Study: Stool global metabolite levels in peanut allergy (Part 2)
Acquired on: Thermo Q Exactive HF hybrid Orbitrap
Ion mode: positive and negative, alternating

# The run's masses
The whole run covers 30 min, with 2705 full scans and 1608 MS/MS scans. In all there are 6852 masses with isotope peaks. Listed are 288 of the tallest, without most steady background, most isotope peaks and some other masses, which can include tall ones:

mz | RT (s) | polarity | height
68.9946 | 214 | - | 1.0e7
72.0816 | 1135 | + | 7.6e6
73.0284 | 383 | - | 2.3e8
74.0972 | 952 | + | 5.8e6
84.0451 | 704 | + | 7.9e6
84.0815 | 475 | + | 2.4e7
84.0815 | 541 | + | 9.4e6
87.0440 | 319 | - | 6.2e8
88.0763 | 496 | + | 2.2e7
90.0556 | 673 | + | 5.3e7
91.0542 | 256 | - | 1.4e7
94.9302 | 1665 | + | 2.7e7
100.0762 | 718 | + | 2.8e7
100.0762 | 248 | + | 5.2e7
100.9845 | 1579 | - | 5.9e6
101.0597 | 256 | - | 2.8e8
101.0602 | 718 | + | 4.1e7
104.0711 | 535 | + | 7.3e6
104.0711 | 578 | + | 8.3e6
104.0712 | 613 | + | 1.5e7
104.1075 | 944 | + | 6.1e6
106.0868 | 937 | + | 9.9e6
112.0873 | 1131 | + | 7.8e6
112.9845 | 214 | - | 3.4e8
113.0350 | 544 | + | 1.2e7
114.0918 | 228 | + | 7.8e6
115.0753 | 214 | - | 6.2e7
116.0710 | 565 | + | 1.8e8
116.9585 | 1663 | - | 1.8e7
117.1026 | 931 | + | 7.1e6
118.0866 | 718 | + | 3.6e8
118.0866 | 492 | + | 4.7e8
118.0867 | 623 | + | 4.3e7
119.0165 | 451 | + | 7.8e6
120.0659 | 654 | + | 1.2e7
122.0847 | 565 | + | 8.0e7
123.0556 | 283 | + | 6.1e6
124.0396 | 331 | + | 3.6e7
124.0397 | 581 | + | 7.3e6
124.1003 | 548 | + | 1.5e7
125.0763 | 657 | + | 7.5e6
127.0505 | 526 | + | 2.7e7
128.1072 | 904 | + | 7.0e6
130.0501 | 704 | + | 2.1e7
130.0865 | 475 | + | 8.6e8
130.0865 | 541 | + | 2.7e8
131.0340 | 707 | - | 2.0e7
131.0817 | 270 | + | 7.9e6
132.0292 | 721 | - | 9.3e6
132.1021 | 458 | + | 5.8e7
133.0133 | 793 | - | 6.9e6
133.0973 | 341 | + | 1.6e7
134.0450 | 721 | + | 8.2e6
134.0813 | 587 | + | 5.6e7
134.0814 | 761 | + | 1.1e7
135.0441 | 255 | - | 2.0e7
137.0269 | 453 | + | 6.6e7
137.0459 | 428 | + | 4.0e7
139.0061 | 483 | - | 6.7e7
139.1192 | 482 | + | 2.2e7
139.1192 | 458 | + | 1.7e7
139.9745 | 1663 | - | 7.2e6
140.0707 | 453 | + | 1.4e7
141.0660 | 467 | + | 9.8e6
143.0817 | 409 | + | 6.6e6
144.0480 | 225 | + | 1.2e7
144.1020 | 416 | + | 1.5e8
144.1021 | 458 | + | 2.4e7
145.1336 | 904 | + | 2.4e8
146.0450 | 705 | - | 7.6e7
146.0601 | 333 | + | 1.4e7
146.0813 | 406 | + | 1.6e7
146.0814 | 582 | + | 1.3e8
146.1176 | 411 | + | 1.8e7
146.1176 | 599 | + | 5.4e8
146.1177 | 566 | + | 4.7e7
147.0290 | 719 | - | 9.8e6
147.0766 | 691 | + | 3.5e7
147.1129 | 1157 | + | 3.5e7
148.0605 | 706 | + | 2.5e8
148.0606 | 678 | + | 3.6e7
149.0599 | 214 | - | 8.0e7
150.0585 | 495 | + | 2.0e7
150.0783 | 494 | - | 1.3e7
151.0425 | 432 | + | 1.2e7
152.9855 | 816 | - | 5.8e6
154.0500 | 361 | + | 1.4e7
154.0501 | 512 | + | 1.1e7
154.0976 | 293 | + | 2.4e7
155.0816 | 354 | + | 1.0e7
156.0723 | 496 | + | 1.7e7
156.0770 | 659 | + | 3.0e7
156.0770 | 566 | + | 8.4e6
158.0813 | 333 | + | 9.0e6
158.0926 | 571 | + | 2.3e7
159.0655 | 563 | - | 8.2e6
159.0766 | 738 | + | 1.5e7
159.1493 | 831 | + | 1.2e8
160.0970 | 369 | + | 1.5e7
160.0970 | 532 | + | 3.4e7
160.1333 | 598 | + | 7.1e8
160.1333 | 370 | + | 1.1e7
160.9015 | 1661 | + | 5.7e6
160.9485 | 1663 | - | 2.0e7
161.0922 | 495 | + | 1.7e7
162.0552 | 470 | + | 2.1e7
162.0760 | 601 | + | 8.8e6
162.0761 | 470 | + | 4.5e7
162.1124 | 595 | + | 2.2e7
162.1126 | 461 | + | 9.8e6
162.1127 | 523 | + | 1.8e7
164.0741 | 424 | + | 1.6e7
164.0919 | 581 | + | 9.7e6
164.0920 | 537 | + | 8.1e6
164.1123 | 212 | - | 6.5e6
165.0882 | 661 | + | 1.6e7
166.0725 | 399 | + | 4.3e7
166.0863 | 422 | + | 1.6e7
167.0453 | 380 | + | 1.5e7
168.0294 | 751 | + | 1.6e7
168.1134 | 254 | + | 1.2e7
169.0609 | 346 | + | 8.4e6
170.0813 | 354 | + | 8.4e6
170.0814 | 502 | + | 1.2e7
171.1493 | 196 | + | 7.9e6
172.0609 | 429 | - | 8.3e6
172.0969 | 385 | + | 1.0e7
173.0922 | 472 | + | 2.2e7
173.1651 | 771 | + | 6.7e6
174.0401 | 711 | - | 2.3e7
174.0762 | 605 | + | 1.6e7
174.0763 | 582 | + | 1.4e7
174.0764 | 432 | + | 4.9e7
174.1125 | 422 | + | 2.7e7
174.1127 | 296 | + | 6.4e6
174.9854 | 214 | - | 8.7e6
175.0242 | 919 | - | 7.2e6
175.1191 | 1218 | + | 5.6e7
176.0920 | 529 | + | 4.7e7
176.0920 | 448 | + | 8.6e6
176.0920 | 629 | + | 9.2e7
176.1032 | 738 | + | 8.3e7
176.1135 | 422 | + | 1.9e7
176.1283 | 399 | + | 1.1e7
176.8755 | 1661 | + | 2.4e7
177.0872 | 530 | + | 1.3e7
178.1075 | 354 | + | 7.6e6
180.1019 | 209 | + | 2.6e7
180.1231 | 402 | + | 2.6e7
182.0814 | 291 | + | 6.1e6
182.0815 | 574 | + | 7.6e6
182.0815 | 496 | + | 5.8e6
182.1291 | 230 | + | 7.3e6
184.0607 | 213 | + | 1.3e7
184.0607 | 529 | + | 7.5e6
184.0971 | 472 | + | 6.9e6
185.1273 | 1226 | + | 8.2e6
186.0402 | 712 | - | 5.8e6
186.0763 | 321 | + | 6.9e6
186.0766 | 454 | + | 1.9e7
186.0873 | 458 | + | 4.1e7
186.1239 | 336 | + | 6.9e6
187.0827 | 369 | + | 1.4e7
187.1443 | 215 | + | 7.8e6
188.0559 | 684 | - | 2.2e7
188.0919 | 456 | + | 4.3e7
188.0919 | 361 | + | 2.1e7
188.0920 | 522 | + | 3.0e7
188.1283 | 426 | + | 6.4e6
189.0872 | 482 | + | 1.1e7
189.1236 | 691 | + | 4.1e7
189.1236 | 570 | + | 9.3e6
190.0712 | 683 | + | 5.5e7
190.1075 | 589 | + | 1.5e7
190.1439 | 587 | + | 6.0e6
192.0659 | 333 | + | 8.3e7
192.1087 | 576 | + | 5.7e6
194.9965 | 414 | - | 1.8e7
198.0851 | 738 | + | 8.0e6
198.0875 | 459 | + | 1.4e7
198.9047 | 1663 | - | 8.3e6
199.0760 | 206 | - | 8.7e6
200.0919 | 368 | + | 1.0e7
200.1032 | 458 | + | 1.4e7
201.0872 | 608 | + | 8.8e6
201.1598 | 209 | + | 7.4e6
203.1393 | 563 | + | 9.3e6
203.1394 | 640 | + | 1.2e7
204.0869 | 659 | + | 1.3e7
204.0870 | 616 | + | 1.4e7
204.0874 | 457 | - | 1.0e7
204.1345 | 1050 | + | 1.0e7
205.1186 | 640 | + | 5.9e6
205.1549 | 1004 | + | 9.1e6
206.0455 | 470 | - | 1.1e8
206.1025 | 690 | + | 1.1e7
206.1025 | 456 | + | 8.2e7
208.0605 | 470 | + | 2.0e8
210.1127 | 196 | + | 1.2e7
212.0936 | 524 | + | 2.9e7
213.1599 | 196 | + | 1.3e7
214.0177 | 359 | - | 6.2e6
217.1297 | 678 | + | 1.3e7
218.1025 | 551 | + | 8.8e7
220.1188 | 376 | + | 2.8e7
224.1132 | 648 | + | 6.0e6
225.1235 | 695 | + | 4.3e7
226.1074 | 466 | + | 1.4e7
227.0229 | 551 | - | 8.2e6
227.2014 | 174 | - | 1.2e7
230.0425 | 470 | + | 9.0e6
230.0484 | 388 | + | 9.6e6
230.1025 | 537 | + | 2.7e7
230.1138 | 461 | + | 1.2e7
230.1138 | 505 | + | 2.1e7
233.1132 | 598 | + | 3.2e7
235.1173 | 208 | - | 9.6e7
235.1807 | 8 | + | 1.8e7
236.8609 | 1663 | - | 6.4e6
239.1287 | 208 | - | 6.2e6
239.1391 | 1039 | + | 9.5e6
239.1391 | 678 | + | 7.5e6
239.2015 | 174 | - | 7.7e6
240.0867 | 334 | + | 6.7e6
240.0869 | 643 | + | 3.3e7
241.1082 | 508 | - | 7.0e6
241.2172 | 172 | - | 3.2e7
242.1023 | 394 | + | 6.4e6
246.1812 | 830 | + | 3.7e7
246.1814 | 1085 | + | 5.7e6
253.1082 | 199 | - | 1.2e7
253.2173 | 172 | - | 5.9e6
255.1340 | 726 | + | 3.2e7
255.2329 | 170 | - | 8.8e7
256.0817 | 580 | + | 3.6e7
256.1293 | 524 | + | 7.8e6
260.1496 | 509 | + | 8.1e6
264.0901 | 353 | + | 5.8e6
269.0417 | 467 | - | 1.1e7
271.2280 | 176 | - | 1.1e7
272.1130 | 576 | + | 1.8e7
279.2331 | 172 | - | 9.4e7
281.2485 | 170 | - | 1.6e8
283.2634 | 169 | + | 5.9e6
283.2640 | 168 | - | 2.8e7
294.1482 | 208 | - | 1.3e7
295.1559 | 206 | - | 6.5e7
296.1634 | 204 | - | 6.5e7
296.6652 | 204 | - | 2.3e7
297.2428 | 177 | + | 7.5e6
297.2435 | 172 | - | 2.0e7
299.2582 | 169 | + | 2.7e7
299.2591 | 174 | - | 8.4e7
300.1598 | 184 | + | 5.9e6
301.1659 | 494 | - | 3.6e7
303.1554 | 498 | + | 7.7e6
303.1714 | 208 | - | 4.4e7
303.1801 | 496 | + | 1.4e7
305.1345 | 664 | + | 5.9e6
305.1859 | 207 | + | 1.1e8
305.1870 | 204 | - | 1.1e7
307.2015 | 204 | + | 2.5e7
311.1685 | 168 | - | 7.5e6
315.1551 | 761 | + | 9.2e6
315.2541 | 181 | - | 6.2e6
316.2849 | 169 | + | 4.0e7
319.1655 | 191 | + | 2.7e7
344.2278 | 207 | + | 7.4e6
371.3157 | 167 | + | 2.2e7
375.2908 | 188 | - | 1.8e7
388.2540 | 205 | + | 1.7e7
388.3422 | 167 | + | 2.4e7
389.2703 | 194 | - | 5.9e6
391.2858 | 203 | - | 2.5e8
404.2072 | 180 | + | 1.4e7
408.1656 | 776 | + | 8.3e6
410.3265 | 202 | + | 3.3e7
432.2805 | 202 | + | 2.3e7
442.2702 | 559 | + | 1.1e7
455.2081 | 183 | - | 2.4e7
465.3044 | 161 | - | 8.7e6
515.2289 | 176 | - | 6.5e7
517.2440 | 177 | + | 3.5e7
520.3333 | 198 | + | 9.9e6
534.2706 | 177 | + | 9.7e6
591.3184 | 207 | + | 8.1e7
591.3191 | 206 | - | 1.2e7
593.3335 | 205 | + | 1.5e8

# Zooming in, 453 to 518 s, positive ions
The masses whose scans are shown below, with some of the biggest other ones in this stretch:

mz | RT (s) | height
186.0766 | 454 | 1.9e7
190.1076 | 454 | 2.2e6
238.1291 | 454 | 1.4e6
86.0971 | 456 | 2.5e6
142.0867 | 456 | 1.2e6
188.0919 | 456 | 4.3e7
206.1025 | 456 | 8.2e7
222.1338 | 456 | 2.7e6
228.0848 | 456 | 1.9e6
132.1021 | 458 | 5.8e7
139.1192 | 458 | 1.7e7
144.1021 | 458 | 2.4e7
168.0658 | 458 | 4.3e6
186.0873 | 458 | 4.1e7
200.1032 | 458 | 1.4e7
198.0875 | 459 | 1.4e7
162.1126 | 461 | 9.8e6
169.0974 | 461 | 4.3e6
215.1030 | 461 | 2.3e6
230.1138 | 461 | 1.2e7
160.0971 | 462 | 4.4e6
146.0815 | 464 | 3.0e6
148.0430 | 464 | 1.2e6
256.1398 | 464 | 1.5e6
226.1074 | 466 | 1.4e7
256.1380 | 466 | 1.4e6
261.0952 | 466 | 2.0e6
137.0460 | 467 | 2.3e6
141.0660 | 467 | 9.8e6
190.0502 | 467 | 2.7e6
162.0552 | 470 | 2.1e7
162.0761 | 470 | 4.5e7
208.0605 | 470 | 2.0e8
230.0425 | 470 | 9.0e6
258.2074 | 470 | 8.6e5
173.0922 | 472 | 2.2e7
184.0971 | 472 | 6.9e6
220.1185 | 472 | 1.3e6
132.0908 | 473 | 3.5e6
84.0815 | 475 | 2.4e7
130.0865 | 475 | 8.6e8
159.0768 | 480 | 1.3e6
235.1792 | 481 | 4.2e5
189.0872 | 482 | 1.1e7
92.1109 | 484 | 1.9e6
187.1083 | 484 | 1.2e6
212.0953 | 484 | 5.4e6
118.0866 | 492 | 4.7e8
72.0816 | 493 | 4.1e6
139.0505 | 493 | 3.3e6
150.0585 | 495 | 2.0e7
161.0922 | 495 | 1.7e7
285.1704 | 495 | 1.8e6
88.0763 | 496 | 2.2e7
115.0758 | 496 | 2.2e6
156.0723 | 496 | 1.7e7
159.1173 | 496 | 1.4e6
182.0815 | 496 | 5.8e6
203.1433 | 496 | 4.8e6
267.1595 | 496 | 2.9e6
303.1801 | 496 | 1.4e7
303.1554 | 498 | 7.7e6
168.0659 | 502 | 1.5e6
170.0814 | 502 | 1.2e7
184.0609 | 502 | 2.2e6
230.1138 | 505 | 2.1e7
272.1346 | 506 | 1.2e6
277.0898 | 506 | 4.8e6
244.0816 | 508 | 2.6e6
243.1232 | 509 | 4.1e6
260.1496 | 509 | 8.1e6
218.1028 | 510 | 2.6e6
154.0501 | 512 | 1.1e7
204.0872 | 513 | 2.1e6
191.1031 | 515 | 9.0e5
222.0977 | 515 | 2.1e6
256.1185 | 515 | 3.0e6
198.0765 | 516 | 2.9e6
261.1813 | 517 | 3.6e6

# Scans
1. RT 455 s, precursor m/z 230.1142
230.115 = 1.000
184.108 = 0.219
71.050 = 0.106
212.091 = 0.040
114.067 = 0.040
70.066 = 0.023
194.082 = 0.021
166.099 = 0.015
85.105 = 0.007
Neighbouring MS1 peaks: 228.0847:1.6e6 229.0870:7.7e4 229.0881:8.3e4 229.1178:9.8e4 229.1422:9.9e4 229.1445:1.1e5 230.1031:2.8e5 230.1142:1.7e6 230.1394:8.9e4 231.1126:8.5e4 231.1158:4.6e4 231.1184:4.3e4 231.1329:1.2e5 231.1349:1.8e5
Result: C9H16N3O4+; most likely C9H15N3O4 as [M+H]+. No structure assigned. (p = 0.95). Class: Carboxylic acids and derivatives.
Fragment ions:
- 70.066 C4H8N+ loss of C5H8N2O4
- 71.050 C4H7O+ loss of C5H9N3O3
- 114.067 C4H8N3O+ loss of C5H8O3
- 166.099 C8H12N3O+ loss of CH2O2 + H2O
- 184.108 C8H14N3O2+ loss of CH2O2
- 230.115 C9H16N3O4+ (precursor)

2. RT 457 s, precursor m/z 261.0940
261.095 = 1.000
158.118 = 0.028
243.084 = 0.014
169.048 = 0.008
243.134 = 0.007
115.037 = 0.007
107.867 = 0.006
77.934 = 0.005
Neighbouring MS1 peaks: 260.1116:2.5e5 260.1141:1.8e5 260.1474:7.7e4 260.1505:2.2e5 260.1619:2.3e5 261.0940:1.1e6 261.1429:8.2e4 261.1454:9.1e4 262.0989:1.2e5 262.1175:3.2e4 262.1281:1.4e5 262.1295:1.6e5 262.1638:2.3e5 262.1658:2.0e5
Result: Composition C9H18NaO7+; not identified further. This ion alone may not settle the call.

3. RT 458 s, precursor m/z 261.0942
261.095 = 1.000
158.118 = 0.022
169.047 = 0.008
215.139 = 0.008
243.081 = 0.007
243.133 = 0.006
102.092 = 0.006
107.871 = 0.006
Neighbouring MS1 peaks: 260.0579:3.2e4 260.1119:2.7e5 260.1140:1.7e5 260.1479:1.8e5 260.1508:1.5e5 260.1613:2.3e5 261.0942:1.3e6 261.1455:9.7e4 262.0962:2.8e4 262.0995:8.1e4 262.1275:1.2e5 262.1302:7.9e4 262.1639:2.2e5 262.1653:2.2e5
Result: Tentative composition C9H18NaO7+. This scan alone may not settle the call.

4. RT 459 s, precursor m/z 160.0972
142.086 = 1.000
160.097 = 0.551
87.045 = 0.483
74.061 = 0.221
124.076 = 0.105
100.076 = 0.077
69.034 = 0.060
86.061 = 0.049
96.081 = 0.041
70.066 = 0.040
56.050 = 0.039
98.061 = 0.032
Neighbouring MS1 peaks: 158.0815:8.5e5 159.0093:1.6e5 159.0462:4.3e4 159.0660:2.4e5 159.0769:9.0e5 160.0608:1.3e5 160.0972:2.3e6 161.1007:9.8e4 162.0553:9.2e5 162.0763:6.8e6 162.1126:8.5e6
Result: Composition C7H14NO3+; not identified further. (p = 0.99).
Fragment ions:
- 69.034 C4H5O+ loss of C3H9NO2
- 74.061 C3H8NO+ loss of C4H6O2
- 86.061 C4H8NO+ loss of C3H6O2
- 87.045 C4H7O2+ loss of C3H7NO
- 96.081 C6H10N+ loss of CH2O2 + H2O
- 100.076 C5H10NO+ loss of C2H4O2
- 124.076 C7H10NO+ loss of 2 H2O
- 142.086 C7H12NO2+ loss of H2O
- 160.097 C7H14NO3+ (precursor)

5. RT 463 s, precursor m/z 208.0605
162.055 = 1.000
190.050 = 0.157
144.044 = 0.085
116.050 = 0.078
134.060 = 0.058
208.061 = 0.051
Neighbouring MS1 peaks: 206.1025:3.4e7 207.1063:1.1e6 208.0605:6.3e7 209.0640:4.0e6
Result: C10H10NO4+; most likely C10H9NO4 as [M+H]+. No structure assigned. (p = 0.97). Class: Indoles and derivatives.
Candidates for C10H9NO4 [M+H]+, with the chance of each:
- 0.14 2-(7-hydroxy-2-oxo-1,3-dihydroindol-3-yl)acetic acid, O=C(O)CC1C(=O)Nc2c(O)cccc21
- 0.05 2-(6-hydroxy-2-oxo-1,3-dihydroindol-3-yl)acetic acid, O=C(O)CC1C(=O)Nc2cc(O)ccc21
- 0.03 2-(5-hydroxy-2-oxo-1,3-dihydroindol-3-yl)acetic acid, O=C(O)CC1C(=O)Nc2ccc(O)cc21 (in silico)
- 0.78 other
Fragment ions:
- 116.050 C8H6N+ loss of C2H4O4
- 134.060 C8H8NO+ loss of C2H2O3
- 144.044 C9H6NO+ loss of CH2O2 + H2O
- 162.055 C9H8NO2+ loss of CH2O2
- 190.050 C10H8NO3+ loss of H2O
- 208.061 C10H10NO4+ (precursor)

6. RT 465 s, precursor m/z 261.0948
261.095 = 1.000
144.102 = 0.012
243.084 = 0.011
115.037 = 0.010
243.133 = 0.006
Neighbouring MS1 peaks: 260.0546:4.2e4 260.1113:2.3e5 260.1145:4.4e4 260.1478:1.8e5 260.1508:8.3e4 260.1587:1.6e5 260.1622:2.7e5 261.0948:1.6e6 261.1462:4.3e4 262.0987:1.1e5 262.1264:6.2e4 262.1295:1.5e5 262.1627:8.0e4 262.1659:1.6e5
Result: Tentative composition C9H18NaO7+. (p = 0.88).
Fragment ions:
- 115.037 C3H8NaO3+ loss of C6H10O4
- 243.084 C9H16NaO6+ loss of H2O
- 261.095 C9H18NaO7+ (precursor)

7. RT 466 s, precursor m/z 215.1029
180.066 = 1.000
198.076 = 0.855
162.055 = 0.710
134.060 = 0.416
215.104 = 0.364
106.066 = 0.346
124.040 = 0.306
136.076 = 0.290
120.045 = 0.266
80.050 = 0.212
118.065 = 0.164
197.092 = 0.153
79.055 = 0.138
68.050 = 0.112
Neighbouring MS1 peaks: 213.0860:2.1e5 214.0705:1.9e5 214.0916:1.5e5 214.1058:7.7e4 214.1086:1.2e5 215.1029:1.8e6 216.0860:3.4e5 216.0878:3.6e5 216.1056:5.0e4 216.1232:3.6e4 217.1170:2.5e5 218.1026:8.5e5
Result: Composition C9H15N2O4+; not identified further. (p = 0.99).
Fragment ions:
- 68.050 C4H6N+ loss of C5H9NO4
- 79.055 C6H7+ loss of C3H8N2O4
- 80.050 C5H6N+ loss of C4H9NO4
- 106.066 C7H8N+ loss of C2H7NO4
- 118.065 C8H8N+
- 120.045 C7H6NO+
- 124.040 C6H6NO2+ loss of C3H9NO2
- 134.060 C8H8NO+
- 136.076 C8H10NO+ loss of CH5NO3
- 162.055 C9H8NO2+ loss of 2 H2O + NH3
- 180.066 C9H10NO3+ loss of H2O + NH3
- 197.092 C9H13N2O3+ loss of H2O
- 198.076 C9H12NO4+ loss of NH3
- 215.104 C9H15N2O4+ (precursor)

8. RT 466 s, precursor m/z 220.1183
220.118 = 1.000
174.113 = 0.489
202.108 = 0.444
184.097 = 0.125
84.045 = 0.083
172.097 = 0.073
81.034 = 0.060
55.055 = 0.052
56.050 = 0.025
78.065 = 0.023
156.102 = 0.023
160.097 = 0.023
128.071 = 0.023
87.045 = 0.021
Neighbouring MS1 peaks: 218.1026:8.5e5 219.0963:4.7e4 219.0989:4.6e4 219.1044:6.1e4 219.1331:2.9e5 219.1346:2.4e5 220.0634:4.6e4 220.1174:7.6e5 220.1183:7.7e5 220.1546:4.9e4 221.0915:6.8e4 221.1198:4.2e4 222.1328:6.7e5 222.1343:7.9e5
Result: [M+H]+ of C9H17NO5, probably CC(C)C(NC(C(=O)O)C(C)O)C(=O)O. (p = 0.79) Class: Carboxylic acids and derivatives. The spectrum may be mixed.
Candidates for C9H17NO5 [M+H]+, with the chance of each:
- 0.79 CC(C)C(NC(C(=O)O)C(C)O)C(=O)O
- 0.21 other
Fragment ions:
- 55.055 C4H7+ loss of C5H11NO5
- 56.050 C3H6N+ loss of C6H12O5
- 81.034 C5H5O+
- 84.045 C4H6NO+ loss of C5H12O4
- 87.045 C4H7O2+ loss of C5H11NO3
- 128.071 C6H10NO2+ loss of C3H8O3
- 156.102 C8H14NO2+ loss of CH2O2 + H2O
- 160.097 C7H14NO3+ loss of C2H4O2
- 172.097 C8H14NO3+ loss of CH4O2
- 174.113 C8H16NO3+ loss of CH2O2
- 184.097 C9H14NO3+ loss of 2 H2O
- 202.108 C9H16NO4+ loss of H2O
- 220.118 C9H18NO5+ (precursor)

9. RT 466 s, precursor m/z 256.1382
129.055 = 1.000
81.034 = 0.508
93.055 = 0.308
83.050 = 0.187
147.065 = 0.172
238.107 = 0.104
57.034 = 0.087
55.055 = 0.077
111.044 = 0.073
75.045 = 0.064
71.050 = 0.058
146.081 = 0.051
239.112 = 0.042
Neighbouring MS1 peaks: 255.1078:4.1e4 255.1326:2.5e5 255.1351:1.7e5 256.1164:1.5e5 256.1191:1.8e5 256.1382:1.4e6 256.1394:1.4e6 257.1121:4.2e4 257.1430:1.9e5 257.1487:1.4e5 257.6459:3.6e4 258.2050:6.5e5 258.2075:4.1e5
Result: C9H22NO7+; most likely C9H18O7 as [M+NH4]+. No structure assigned. (p = 0.99).
Fragment ions:
- 55.055 C4H7+
- 57.034 C3H5O+
- 71.050 C4H7O+
- 75.045 C3H7O2+ loss of C6H15NO5
- 81.034 C5H5O+
- 83.050 C5H7O+
- 93.055 C3H9O3+ loss of C6H13NO4
- 111.044 C6H7O2+
- 129.055 C6H9O3+
- 147.065 C6H11O4+

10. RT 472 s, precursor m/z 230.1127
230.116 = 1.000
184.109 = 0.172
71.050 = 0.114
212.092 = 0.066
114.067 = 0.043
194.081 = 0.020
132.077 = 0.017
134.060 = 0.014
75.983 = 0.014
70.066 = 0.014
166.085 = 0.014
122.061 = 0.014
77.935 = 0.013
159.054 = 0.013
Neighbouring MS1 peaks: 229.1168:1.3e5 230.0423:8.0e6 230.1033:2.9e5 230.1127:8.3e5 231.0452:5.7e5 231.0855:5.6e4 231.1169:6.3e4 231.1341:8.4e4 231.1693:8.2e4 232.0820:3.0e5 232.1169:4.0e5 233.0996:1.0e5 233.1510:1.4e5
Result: Not annotated. The spectrum may be mixed.

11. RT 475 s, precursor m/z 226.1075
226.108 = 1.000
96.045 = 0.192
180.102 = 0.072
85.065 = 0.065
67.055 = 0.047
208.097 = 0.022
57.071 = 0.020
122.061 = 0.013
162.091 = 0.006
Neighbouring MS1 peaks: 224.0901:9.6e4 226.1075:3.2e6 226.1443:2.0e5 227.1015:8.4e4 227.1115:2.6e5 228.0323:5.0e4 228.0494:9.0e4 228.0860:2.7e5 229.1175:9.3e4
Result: Composition C11H16NO4+; not identified further. (p = 0.99).
Candidates for C11H15NO4 [M+H]+, with the chance of each:
- 0.11 O=C(O)C1CCCN1Cc1ccc(CO)o1
- 0.89 other
Fragment ions:
- 57.071 C4H9+ loss of C7H7NO4
- 67.055 C5H7+ loss of C6H9NO4
- 85.065 C5H9O+ loss of C6H7NO3
- 96.045 C5H6NO+ loss of C6H10O3
- 122.061 C7H8NO+ loss of C4H8O3
- 180.102 C10H14NO2+ loss of CH2O2
- 208.097 C11H14NO3+ loss of H2O
- 226.108 C11H16NO4+ (precursor)

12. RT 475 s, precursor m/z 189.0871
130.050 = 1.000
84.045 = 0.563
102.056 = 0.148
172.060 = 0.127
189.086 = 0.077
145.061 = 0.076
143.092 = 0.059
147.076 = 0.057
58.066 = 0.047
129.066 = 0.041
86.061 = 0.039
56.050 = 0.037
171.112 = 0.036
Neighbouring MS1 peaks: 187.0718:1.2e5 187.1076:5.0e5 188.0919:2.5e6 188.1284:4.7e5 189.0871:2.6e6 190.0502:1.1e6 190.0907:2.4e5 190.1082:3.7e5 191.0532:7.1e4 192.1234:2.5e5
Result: Level 2: Aceglutamide | C7H12N2O4 | [M+H]+ | CC(=O)NC(CCC(N)=O)C(=O)O. (Organic acids and derivatives > Carboxylic acids and derivatives).
Fragment ions:
- 84.045 C4H6NO+ loss of C3H7NO3
- 102.056 C4H8NO2+ loss of C3H5NO2
- 129.066 C5H9N2O2+ loss of C2H4O2
- 130.050 C5H8NO3+ loss of C2H5NO
- 147.076 C5H11N2O3+ loss of C2H2O
- 172.060 C7H10NO4+ loss of NH3
- 189.086 C7H13N2O4+ (precursor)

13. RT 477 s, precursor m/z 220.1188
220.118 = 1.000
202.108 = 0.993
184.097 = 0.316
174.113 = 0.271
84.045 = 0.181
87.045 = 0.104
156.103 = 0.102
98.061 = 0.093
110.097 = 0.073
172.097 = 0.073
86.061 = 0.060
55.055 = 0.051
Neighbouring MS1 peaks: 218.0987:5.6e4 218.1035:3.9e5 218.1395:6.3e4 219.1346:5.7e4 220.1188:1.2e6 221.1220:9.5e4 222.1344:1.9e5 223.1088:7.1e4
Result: [M+H]+ of C9H17NO5, probably pantothenic acid, CC(C)(CO)C(O)C(=O)NCCC(=O)O. (p = 0.74).
Candidates for C9H17NO5 [M+H]+, with the chance of each:
- 0.74 pantothenic acid, CC(C)(CO)C(O)C(=O)NCCC(=O)O
- 0.03 CC(C)(CO)C(O)C(=O)OCCC(N)=O
- 0.23 other
Fragment ions:
- 55.055 C4H7+ loss of C5H11NO5
- 84.045 C4H6NO+ loss of C5H12O4
- 86.061 C4H8NO+ loss of C5H10O4
- 87.045 C4H7O2+ loss of C5H11NO3
- 98.061 C5H8NO+ loss of C4H10O4
- 110.097 C7H12N+ loss of C2H6O5
- 156.103 C8H14NO2+ loss of CH2O2 + H2O
- 172.097 C8H14NO3+ loss of CH4O2
- 174.113 C8H16NO3+ loss of CH2O2
- 184.097 C9H14NO3+ loss of 2 H2O
- 202.108 C9H16NO4+ loss of H2O
- 220.118 C9H18NO5+ (precursor)

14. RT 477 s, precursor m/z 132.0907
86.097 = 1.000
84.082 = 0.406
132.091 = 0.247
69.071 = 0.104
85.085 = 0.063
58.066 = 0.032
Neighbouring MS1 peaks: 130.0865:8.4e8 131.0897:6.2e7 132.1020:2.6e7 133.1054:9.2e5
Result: Small ions: 86.097 C5H12N+, 84.082 C5H10N+. The spectrum may be mixed.

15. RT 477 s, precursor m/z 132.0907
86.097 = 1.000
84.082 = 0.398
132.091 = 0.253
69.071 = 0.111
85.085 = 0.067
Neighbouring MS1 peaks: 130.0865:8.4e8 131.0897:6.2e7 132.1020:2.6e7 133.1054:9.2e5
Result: Small ions: 86.097 C5H12N+, 84.082 C5H10N+, 69.071 C5H9+. The spectrum may be mixed.

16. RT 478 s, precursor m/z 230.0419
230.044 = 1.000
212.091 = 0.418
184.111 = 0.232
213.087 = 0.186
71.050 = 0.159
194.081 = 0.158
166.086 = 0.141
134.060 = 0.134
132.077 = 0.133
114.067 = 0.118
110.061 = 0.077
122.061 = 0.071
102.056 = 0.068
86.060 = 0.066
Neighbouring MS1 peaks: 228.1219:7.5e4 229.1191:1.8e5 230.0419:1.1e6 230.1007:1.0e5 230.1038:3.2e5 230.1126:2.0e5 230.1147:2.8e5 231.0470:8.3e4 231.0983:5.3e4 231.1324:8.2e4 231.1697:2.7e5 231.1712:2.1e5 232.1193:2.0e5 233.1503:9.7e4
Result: This mass peaks at the same time as that of scan 5, and the two masses fit one molecule, C10H9NO4, as [M+H]+ there and [M+Na]+ here. The ion is then C10H9NNaO4+.

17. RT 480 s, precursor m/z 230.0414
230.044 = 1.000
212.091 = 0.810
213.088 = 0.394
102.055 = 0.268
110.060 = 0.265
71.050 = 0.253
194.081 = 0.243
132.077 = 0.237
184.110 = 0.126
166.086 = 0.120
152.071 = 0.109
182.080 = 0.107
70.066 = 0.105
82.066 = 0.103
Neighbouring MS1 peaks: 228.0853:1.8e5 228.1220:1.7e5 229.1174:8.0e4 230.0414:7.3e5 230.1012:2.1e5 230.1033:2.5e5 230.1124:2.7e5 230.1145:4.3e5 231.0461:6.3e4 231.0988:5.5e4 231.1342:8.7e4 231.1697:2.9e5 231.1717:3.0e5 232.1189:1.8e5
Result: This mass peaks at the same time as that of scan 5, and the two masses fit one molecule, C10H9NO4, as [M+H]+ there and [M+Na]+ here. Going by this scan only: Small ions: 110.060 C6H8NO+, 102.055 C4H8NO2+, 71.050 C4H7O+. The spectrum may be mixed.

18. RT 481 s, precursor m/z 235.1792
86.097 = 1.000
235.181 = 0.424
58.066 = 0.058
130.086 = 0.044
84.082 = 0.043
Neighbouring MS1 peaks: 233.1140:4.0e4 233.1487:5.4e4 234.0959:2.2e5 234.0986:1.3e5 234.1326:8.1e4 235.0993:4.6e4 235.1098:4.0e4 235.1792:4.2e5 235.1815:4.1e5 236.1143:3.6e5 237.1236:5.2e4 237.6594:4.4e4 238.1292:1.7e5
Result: C14H23N2O+; most likely C14H22N2O as [M+H]+. No structure assigned. (p = 0.72) The spectrum may be mixed.
Fragment ions:
- 58.066 C3H8N+ loss of C11H15NO
- 84.082 C5H10N+ loss of C9H13NO
- 86.097 C5H12N+ loss of C9H11NO
- 235.181 C14H23N2O+ (precursor)

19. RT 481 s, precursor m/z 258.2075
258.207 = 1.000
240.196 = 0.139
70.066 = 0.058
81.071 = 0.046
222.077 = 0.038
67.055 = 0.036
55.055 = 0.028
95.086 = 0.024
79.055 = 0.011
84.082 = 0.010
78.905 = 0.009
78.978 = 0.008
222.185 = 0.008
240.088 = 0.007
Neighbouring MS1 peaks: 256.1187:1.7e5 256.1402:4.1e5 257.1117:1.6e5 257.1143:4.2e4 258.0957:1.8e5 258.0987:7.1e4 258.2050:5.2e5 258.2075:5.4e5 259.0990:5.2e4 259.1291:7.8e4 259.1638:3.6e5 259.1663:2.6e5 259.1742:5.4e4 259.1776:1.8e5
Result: C14H28NO3+; most likely C14H27NO3 as [M+H]+. No structure assigned. (p = 0.94).
Candidates for C14H27NO3 [M+H]+, with the chance of each:
- 0.46 CC1NC(CCCCCCCC(=O)O)CCC1O
- 0.54 other
Fragment ions:
- 55.055 C4H7+
- 67.055 C5H7+ loss of C9H21NO3
- 70.066 C4H8N+ loss of C10H20O3
- 79.055 C6H7+
- 81.071 C6H9+ loss of C8H19NO3
- 84.082 C5H10N+ loss of C9H18O3
- 95.086 C7H11+ loss of C7H17NO3
- 222.185 C14H24NO+ loss of 2 H2O
- 240.196 C14H26NO2+ loss of H2O
- 258.207 C14H28NO3+ (precursor)

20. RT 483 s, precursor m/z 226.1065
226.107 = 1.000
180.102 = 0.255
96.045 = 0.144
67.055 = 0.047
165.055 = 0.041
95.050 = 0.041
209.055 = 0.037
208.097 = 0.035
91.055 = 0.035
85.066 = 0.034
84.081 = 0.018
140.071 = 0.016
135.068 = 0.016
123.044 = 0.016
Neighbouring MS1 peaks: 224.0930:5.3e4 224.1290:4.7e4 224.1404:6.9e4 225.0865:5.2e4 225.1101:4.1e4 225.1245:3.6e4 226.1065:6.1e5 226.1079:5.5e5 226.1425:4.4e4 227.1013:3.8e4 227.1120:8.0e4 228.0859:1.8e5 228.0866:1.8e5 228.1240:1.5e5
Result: Composition C11H16NO4+; not identified further. This scan alone may not settle the call. (p = 0.96).
Candidates for C11H15NO4 [M+H]+, with the chance of each:
- 0.10 O=C(O)C1CCCN1Cc1ccc(CO)o1
- 0.90 other
Fragment ions:
- 67.055 C5H7+ loss of C6H9NO4
- 84.081 C5H10N+ loss of C6H6O4
- 85.066 C5H9O+ loss of C6H7NO3
- 91.055 C7H7+ loss of C4H9NO4
- 95.050 C6H7O+ loss of C5H9NO3
- 96.045 C5H6NO+ loss of C6H10O3
- 123.044 C7H7O2+ loss of C4H9NO2
- 140.071 C7H10NO2+ loss of C4H6O2
- 165.055 C9H9O3+ loss of C2H7NO
- 180.102 C10H14NO2+ loss of CH2O2
- 208.097 C11H14NO3+ loss of H2O
- 226.107 C11H16NO4+ (precursor)

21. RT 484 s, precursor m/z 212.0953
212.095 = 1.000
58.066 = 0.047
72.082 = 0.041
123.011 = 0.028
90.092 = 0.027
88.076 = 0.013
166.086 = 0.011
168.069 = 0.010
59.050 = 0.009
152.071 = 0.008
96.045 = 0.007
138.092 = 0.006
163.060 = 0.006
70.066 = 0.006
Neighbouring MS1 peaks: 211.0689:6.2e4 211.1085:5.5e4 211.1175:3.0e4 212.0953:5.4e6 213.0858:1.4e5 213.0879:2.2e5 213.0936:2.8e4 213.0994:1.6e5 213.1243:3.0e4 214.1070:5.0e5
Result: Composition C7H18NO4S+; not identified further. (p = 1.00).
Fragment ions:
- 58.066 C3H8N+ loss of C4H10O4S
- 59.050 C3H7O+ loss of C4H11NO3S
- 70.066 C4H8N+
- 72.082 C4H10N+ loss of C3H8O4S
- 88.076 C4H10NO+ loss of C3H8O3S
- 90.092 C4H12NO+ loss of C3H6O3S
- 96.045 C5H6NO+
- 123.011 C3H7O3S+ loss of C4H11NO
- 168.069 C5H14NO3S+ loss of C2H4O
- 212.095 C7H18NO4S+ (precursor)

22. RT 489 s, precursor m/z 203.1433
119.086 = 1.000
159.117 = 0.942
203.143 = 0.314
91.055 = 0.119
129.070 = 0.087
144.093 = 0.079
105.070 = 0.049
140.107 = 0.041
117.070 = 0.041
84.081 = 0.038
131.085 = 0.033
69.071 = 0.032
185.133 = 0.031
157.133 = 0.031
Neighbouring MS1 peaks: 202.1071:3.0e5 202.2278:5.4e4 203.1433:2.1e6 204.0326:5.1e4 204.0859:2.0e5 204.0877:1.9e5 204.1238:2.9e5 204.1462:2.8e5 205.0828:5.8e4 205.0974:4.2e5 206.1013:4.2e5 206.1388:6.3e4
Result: Composition C14H19O+; not identified further. (p = 0.99).
Fragment ions:
- 91.055 C7H7+ loss of C7H12O
- 105.070 C8H9+ loss of C6H10O
- 117.070 C9H9+ loss of C5H10O
- 119.086 C9H11+ loss of C5H8O
- 129.070 C10H9+ loss of C4H10O
- 159.117 C12H15+ loss of C2H4O
- 203.143 C14H19O+ (precursor)

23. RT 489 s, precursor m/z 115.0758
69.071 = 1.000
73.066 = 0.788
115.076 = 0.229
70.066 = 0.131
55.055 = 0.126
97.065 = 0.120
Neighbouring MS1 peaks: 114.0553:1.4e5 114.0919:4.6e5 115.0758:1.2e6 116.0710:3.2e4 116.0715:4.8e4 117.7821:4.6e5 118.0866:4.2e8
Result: Neutral losses: H2O to 97.065, C2H2O to 73.066, CH2O2 to 69.071, C2H4O2 to 55.055. Small ions: 97.065 C6H9O+, 73.066 C4H9O+.

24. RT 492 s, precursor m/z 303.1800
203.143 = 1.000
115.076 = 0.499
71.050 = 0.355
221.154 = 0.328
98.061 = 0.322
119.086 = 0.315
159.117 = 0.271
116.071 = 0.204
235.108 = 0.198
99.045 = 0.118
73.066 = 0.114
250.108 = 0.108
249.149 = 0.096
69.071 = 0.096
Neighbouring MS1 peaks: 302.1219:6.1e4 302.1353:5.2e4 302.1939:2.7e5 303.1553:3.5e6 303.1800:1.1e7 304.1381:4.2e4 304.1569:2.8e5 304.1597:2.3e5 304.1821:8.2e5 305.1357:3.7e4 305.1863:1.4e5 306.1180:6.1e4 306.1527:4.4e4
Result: Composition C15H27O6+; not identified further. (p = 0.91).
Fragment ions:
- 69.071 C5H9+
- 71.050 C4H7O+
- 73.066 C4H9O+
- 99.045 C5H7O2+
- 115.076 C6H11O2+ loss of C9H16O4
- 119.086 C9H11+
- 159.117 C12H15+
- 203.143 C14H19O+
- 221.154 C14H21O2+
- 249.149 C15H21O3+ loss of 3 H2O

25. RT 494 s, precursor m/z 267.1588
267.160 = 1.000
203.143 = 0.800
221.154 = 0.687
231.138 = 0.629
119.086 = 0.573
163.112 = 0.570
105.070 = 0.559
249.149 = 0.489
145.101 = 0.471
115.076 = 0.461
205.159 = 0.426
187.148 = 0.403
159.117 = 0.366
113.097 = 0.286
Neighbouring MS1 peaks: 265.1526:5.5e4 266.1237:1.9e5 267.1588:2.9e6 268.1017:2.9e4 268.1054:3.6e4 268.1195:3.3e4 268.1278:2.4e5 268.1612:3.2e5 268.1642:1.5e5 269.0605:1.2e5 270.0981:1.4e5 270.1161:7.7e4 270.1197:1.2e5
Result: Elutes with scan 24, and together they fit one molecule, C15H26O6, as [M+H]+ there and [M+H-2H2O]+ here. That would make the ion C15H23O4+.
Fragment ions:
- 105.070 C8H9+ loss of C7H14O4
- 113.097 C7H13O+ loss of C8H10O3
- 115.076 C6H11O2+ loss of C9H12O2
- 119.086 C9H11+ loss of C6H12O4
- 145.101 C11H13+ loss of C4H10O4
- 159.117 C12H15+ loss of C3H8O4
- 163.112 C11H15O+ loss of C4H8O3
- 187.148 C14H19+ loss of CH4O4
- 203.143 C14H19O+ loss of CH2O2 + H2O
- 205.159 C14H21O+ loss of CH2O3
- 221.154 C14H21O2+ loss of CH2O2
- 231.138 C15H19O2+ loss of 2 H2O
- 249.149 C15H21O3+ loss of H2O
- 267.160 C15H23O4+ (precursor)

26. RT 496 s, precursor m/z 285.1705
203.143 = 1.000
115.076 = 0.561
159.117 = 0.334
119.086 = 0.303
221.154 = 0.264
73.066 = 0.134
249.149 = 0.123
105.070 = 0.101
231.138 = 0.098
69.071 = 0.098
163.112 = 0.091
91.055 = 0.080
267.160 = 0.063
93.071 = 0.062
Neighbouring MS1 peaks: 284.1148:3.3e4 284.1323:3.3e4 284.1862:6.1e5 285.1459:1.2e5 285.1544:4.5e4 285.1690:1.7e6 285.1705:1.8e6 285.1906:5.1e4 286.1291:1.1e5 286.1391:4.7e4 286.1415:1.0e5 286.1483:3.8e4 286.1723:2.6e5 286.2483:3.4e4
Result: Comes out with scan 24, and the two masses fit one molecule, C15H26O6, as [M+H]+ there and [M+H-H2O]+ here. The ion is then C15H25O5+.
Fragment ions:
- 69.071 C5H9+
- 73.066 C4H9O+
- 91.055 C7H7+ loss of C8H18O5
- 93.071 C7H9+ loss of C8H16O5
- 105.070 C8H9+ loss of C7H16O5
- 115.076 C6H11O2+ loss of C9H14O3
- 119.086 C9H11+ loss of C6H14O5
- 159.117 C12H15+
- 163.112 C11H15O+ loss of C4H10O4
- 203.143 C14H19O+
- 221.154 C14H21O2+ loss of CH2O2 + H2O
- 231.138 C15H19O2+ loss of 3 H2O
- 249.149 C15H21O3+ loss of 2 H2O
- 267.160 C15H23O4+ loss of H2O

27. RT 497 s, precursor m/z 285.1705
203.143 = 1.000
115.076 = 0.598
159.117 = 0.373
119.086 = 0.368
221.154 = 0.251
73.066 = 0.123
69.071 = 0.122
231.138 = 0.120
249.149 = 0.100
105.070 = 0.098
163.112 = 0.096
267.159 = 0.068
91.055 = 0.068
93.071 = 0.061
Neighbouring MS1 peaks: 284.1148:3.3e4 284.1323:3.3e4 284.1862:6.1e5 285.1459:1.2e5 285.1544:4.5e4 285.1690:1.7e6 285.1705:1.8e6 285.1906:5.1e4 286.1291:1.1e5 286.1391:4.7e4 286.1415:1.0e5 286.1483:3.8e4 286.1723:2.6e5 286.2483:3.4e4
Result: Comes out with scan 24, and together they fit one molecule, C15H26O6, as [M+H]+ there and [M+H-H2O]+ here. That would make the ion C15H25O5+.
Fragment ions:
- 69.071 C5H9+
- 73.066 C4H9O+
- 91.055 C7H7+ loss of C8H18O5
- 93.071 C7H9+ loss of C8H16O5
- 105.070 C8H9+ loss of C7H16O5
- 115.076 C6H11O2+ loss of C9H14O3
- 119.086 C9H11+ loss of C6H14O5
- 159.117 C12H15+
- 163.112 C11H15O+ loss of C4H10O4
- 203.143 C14H19O+
- 221.154 C14H21O2+ loss of CH2O2 + H2O
- 231.138 C15H19O2+ loss of 3 H2O
- 249.149 C15H21O3+ loss of 2 H2O
- 267.159 C15H23O4+ loss of H2O

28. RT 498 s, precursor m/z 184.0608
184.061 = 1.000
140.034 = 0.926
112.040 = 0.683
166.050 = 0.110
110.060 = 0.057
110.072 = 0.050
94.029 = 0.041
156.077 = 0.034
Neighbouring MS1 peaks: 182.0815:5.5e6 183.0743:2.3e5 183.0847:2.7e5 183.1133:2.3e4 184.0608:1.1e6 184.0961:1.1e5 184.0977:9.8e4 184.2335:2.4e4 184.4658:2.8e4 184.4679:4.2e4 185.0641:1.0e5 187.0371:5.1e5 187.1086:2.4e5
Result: C8H10NO4+; most likely C8H9NO4 as [M+H]+. No structure assigned. (p = 0.98). Class: Pyridines and derivatives.
Candidates for C8H9NO4 [M+H]+, with the chance of each:
- 0.12 O=C(OCCO)c1cccnc1O (in silico)
- 0.04 O=C(OCCO)c1ncccc1O (in silico)
- 0.84 other
Fragment ions:
- 94.029 C5H4NO+ loss of C3H6O3
- 110.060 C6H8NO+ loss of C2H2O3
- 112.040 C5H6NO2+ loss of C3H4O2
- 140.034 C6H6NO3+ loss of C2H4O
- 166.050 C8H8NO3+ loss of H2O
- 184.061 C8H10NO4+ (precursor)

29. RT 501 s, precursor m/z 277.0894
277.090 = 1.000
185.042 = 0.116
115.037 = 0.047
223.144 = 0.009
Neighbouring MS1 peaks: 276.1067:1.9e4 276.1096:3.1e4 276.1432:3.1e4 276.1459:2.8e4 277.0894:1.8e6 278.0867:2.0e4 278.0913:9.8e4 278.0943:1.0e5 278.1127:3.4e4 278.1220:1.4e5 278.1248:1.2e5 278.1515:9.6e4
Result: [M+Na]+ of C9H18O8; a weak lead is OCC(O)COC1OC(CO)C(O)C(O)C1O or something close to it. (p = 0.51).
Candidates for C9H18O8 [M+Na]+, with the chance of each:
- 0.41 OCC(O)COC1OC(CO)C(O)C(O)C1O
- 0.20 2-(alpha-galactosyl)glycerol, OCC(CO)OC1OC(CO)C(O)C(O)C1O
- 0.06 1-O-glyceryl beta-galactofuranoside, OCC(O)COC1OC(C(O)CO)C(O)C1O
- 0.03 5-(2,3-dihydroxypropoxy)-2-(hydroxymethyl)oxane-3,4,5-triol, OCC(O)COC1(O)COC(CO)C(O)C1O
- 0.30 other
Fragment ions:
- 115.037 C3H8NaO3+ loss of C6H10O5
- 185.042 C6H10NaO5+ loss of C3H8O3
- 277.090 C9H18NaO8+ (precursor)

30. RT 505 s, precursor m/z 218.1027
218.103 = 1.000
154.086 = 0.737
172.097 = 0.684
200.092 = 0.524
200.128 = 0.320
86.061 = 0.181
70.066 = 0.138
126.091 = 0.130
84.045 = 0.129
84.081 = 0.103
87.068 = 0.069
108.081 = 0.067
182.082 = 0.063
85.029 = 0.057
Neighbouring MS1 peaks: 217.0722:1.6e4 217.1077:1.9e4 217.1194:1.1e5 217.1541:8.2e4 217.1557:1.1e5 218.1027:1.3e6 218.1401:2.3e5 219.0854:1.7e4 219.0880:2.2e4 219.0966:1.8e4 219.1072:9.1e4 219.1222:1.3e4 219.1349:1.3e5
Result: C9H16NO5+; most likely C9H15NO5 as [M+H]+. No structure assigned. (p = 0.97). Class: Carboxylic acids and derivatives.
Fragment ions:
- 70.066 C4H8N+ loss of C5H8O5
- 84.045 C4H6NO+ loss of C5H10O4
- 84.081 C5H10N+ loss of C4H6O5
- 85.029 C4H5O2+ loss of C5H11NO3
- 86.061 C4H8NO+ loss of C5H8O4
- 108.081 C7H10N+ loss of C2H6O5
- 126.091 C7H12NO+ loss of C2H4O4
- 154.086 C8H12NO2+ loss of CH2O2 + H2O
- 172.097 C8H14NO3+ loss of CH2O2
- 182.082 C9H12NO3+ loss of 2 H2O
- 200.092 C9H14NO4+ loss of H2O
- 218.103 C9H16NO5+ (precursor)

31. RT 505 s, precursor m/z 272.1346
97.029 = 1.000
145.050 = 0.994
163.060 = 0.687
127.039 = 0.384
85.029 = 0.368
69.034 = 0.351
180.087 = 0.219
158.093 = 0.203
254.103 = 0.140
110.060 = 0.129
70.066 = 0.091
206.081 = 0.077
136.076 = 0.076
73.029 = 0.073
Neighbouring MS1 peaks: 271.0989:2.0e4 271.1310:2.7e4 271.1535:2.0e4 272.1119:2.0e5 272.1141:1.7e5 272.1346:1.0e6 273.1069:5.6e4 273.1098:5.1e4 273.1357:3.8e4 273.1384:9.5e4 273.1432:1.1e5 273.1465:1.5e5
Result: Appears at about the same time as scan 29, and together they fit one molecule, C9H18O8, as [M+Na]+ there and [M+NH4]+ here. The ion is then C9H22NO8+.
Fragment ions:
- 69.034 C4H5O+
- 73.029 C3H5O2+
- 85.029 C4H5O2+
- 97.029 C5H5O2+
- 127.039 C6H7O3+
- 145.050 C6H9O4+
- 163.060 C6H11O5+
- 180.087 C6H14NO5+ loss of C3H8O3

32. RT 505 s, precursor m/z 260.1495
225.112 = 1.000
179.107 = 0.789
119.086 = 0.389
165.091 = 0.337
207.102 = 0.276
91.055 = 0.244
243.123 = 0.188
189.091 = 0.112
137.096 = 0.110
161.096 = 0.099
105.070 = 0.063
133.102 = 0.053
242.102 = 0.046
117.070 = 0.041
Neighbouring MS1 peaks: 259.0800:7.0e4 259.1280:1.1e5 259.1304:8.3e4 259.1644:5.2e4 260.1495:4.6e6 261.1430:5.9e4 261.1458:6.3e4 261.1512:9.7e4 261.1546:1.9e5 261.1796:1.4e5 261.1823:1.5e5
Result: Composition C12H22NO5+; not identified further. (p = 1.00).
Fragment ions:
- 91.055 C7H7+
- 105.070 C8H9+
- 117.070 C9H9+
- 119.086 C9H11+
- 133.102 C10H13+
- 137.096 C9H13O+ loss of C3H9NO4
- 161.096 C11H13O+
- 165.091 C10H13O2+
- 179.107 C11H15O2+
- 189.091 C12H13O2+
- 207.102 C12H15O3+ loss of 2 H2O + NH3
- 225.112 C12H17O4+ loss of H2O + NH3
- 243.123 C12H19O5+ loss of NH3

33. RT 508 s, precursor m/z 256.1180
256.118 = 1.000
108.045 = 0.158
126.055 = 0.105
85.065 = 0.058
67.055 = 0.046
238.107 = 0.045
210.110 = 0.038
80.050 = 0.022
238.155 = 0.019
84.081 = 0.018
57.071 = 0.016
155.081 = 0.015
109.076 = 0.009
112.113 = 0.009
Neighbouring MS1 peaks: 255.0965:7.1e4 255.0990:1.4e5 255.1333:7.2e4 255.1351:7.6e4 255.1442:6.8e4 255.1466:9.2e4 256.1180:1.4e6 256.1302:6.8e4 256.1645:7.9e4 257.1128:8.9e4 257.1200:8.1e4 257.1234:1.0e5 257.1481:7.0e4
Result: Composition C12H18NO5+; not identified further. (p = 0.99).
Fragment ions:
- 57.071 C4H9+ loss of C8H9NO5
- 67.055 C5H7+ loss of C7H11NO5
- 80.050 C5H6N+ loss of C7H12O5
- 84.081 C5H10N+ loss of C7H8O5
- 85.065 C5H9O+ loss of C7H9NO4
- 108.045 C6H6NO+ loss of C6H12O4
- 112.113 C7H14N+ loss of C5H4O5
- 126.055 C6H8NO2+ loss of C6H10O3
- 238.107 C12H16NO4+ loss of H2O
- 256.118 C12H18NO5+ (precursor)

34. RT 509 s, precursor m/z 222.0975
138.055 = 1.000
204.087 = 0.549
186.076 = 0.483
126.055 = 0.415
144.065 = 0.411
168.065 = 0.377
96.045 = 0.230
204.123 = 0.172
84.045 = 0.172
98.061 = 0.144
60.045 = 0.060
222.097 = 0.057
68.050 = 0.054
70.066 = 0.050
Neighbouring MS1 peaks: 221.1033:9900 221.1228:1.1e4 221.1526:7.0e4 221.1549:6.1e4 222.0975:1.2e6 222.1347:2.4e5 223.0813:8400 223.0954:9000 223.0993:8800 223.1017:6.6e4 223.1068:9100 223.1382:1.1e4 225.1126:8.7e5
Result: [M+H]+ of C8H15NO6; probably N-acetylglucosamine, CC(=O)NC1C(O)OC(CO)C(O)C1O or a near isomer. (p = 0.74). Class: Organooxygen compounds.
Fragment ions:
- 60.045 C2H6NO+ loss of C6H10O5
- 68.050 C4H6N+ loss of C4H10O6
- 70.066 C4H8N+ loss of C4H8O6
- 84.045 C4H6NO+ loss of C4H10O5
- 96.045 C5H6NO+
- 98.061 C5H8NO+ loss of C3H8O5
- 126.055 C6H8NO2+
- 138.055 C7H8NO2+
- 144.065 C6H10NO3+ loss of C2H6O3
- 168.065 C8H10NO3+ loss of 3 H2O
- 186.076 C8H12NO4+ loss of 2 H2O
- 204.087 C8H14NO5+ loss of H2O
- 222.097 C8H16NO6+ (precursor)

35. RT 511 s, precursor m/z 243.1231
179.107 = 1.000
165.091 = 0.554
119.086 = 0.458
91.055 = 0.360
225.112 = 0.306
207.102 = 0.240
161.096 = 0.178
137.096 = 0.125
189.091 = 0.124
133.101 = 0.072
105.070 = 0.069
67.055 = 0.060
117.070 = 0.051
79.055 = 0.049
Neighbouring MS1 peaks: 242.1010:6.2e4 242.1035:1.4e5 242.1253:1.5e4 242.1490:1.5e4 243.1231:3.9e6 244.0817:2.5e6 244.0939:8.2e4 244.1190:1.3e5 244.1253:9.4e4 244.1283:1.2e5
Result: Appears at about the same time as scan 32, whose fragments include this mass, so it may be a piece broken off in the ion source. Without that clue: Composition C12H19O5+; not identified further. (p = 1.00).
Fragment ions:
- 67.055 C5H7+ loss of C7H12O5
- 79.055 C6H7+ loss of C6H12O5
- 91.055 C7H7+ loss of C5H12O5
- 105.070 C8H9+ loss of C4H10O5
- 117.070 C9H9+
- 119.086 C9H11+ loss of C3H8O5
- 133.101 C10H13+ loss of C2H6O5
- 137.096 C9H13O+ loss of C3H6O4
- 161.096 C11H13O+
- 165.091 C10H13O2+ loss of C2H6O3
- 179.107 C11H15O2+ loss of CH2O2 + H2O
- 189.091 C12H13O2+ loss of 3 H2O
- 207.102 C12H15O3+ loss of 2 H2O
- 225.112 C12H17O4+ loss of H2O

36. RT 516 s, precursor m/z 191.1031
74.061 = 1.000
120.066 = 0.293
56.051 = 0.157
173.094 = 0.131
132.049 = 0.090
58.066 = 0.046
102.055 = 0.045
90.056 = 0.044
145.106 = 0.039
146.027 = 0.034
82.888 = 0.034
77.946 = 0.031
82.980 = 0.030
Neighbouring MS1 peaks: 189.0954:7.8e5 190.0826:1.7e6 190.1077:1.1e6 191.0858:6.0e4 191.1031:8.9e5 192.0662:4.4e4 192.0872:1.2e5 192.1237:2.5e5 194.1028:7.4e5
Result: C7H15N2O4+; most likely C7H14N2O4 as [M+H]+. No structure assigned. (p = 0.92). Class: Carboxylic acids and derivatives. This scan alone may not settle the call.
Candidates for C7H14N2O4 [M+H]+, with the chance of each:
- 0.16 alanyl-threonine, CC(N)C(=O)NC(C(=O)O)C(C)O
- 0.07 H-thr-ala-oh, CC(NC(=O)C(N)C(C)O)C(=O)O
- 0.77 other
Fragment ions:
- 56.051 C3H6N+ loss of C4H9NO4
- 58.066 C3H8N+ loss of C4H7NO4
- 74.061 C3H8NO+ loss of C4H7NO3
- 90.056 C3H8NO2+ loss of C4H7NO2
- 102.055 C4H8NO2+ loss of C3H7NO2
- 120.066 C4H10NO3+ loss of C3H5NO

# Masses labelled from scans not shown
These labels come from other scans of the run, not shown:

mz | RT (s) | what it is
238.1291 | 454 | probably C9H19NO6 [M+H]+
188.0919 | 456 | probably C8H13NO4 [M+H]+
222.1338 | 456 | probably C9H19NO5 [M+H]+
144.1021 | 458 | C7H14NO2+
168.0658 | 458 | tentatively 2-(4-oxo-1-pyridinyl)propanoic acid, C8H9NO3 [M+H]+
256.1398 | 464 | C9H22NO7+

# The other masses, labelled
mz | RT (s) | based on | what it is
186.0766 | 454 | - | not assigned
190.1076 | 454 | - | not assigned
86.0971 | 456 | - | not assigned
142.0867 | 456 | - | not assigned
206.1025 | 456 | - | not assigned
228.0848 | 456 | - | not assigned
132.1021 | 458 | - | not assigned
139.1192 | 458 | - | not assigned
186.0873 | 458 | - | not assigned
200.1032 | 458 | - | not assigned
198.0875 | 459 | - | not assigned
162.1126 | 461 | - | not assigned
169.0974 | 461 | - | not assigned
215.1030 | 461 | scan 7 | C9H15N2O4+
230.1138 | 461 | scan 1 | probably C9H15N3O4 [M+H]+
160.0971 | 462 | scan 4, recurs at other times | C7H14NO3+ (perhaps background, or a peak's tail)
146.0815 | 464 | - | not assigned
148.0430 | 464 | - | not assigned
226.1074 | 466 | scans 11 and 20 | C11H16NO4+
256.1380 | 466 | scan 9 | probably C9H18O7 [M+NH4]+
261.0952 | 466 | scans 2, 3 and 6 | probably C9H18NaO7+
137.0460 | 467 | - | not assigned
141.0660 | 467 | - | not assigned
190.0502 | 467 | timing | probably [M+H-H2O]+ of the molecule that gives 208.0605 (C10H9NO4)
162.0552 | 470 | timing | probably an in-source fragment of the molecule that gives 208.0605 (C10H9NO4)
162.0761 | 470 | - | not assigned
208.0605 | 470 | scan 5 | probably C10H9NO4 [M+H]+
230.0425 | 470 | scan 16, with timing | probably [M+Na]+ of the molecule that gives 208.0605 (C10H9NO4)
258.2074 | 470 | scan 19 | probably C14H27NO3 [M+H]+
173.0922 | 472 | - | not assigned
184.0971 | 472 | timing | probably [M+H-2H2O]+ of the molecule that gives 220.1185 (likely CC(C)C(NC(C(=O)O)C(C)O)C(=O)O)
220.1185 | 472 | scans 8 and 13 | likely CC(C)C(NC(C(=O)O)C(C)O)C(=O)O, C9H17NO5 [M+H]+ (the spectrum may be mixed)
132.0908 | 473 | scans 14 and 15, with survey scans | probably an isotope peak of 130.0865
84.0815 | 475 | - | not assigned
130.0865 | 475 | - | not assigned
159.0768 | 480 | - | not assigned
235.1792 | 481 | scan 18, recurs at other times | probably C14H22N2O [M+H]+ (the spectrum may be mixed) (perhaps background, or a peak's tail)
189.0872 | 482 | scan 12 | putatively Aceglutamide, C7H12N2O4 [M+H]+
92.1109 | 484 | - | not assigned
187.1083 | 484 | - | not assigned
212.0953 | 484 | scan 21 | C7H18NO4S+
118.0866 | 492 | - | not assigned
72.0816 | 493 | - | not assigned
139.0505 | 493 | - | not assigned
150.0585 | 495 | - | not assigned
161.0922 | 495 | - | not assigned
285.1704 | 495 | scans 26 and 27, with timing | probably [M+H-H2O]+ of the molecule that gives 303.1801 (C15H26O6)
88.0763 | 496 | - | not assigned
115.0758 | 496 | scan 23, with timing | probably an in-source fragment of the molecule that gives 303.1801 (C15H26O6)
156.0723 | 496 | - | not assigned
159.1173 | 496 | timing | probably an in-source fragment of the molecule that gives 303.1801 (C15H26O6)
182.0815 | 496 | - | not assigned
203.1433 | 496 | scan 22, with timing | C14H19O+, probably an in-source fragment of the molecule that gives 303.1801 (C15H26O6)
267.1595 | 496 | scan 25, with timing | probably [M+H-2H2O]+ of the molecule that gives 303.1801 (C15H26O6)
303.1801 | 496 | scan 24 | C15H27O6+, which with 285.1704, 267.1595, 115.0758, 159.1173 and 203.1433 fits [M+H]+ of C15H26O6
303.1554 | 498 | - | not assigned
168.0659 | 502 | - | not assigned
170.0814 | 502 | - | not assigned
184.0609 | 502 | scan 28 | probably C8H9NO4 [M+H]+
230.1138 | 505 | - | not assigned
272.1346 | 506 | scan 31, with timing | probably [M+NH4]+ of the molecule that gives 277.0898 (tentatively OCC(O)COC1OC(CO)C(O)C(O)C1O or an isomer)
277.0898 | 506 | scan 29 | tentatively OCC(O)COC1OC(CO)C(O)C(O)C1O or an isomer, C9H18O8 [M+Na]+
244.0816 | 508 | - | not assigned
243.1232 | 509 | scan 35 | C12H19O5+
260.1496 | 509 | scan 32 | C12H22NO5+
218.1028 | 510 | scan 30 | probably C9H15NO5 [M+H]+
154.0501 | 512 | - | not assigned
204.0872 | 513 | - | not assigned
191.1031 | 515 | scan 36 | probably C7H14N2O4 [M+H]+
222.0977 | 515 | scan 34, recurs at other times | likely N-acetylglucosamine or an isomer, C8H15NO6 [M+H]+ (perhaps background, or a peak's tail)
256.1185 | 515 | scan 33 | C12H18NO5+
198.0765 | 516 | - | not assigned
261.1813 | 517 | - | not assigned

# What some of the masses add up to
- At 470 s, 4 masses probably come from one molecule, C10H9NO4: 208.0605 [M+H]+, 230.0425 [M+Na]+, 190.0502 [M+H-H2O]+ and 162.0552 fragment.
- At 472 s, 2 masses probably come from one molecule, likely CC(C)C(NC(C(=O)O)C(C)O)C(=O)O (C9H17NO5): 220.1185 [M+H]+ and 184.0971 [M+H-2H2O]+.
- At 496 s, 6 masses probably come from one molecule, C15H26O6: 303.1801 [M+H]+, 285.1704 [M+H-H2O]+, 267.1595 [M+H-2H2O]+, 115.0758 fragment, 159.1173 fragment and 203.1433 fragment.
- At 506 s, 2 masses probably come from one molecule, tentatively OCC(O)COC1OC(CO)C(O)C(O)C1O or an isomer (C9H18O8): 277.0898 [M+Na]+ and 272.1346 [M+NH4]+.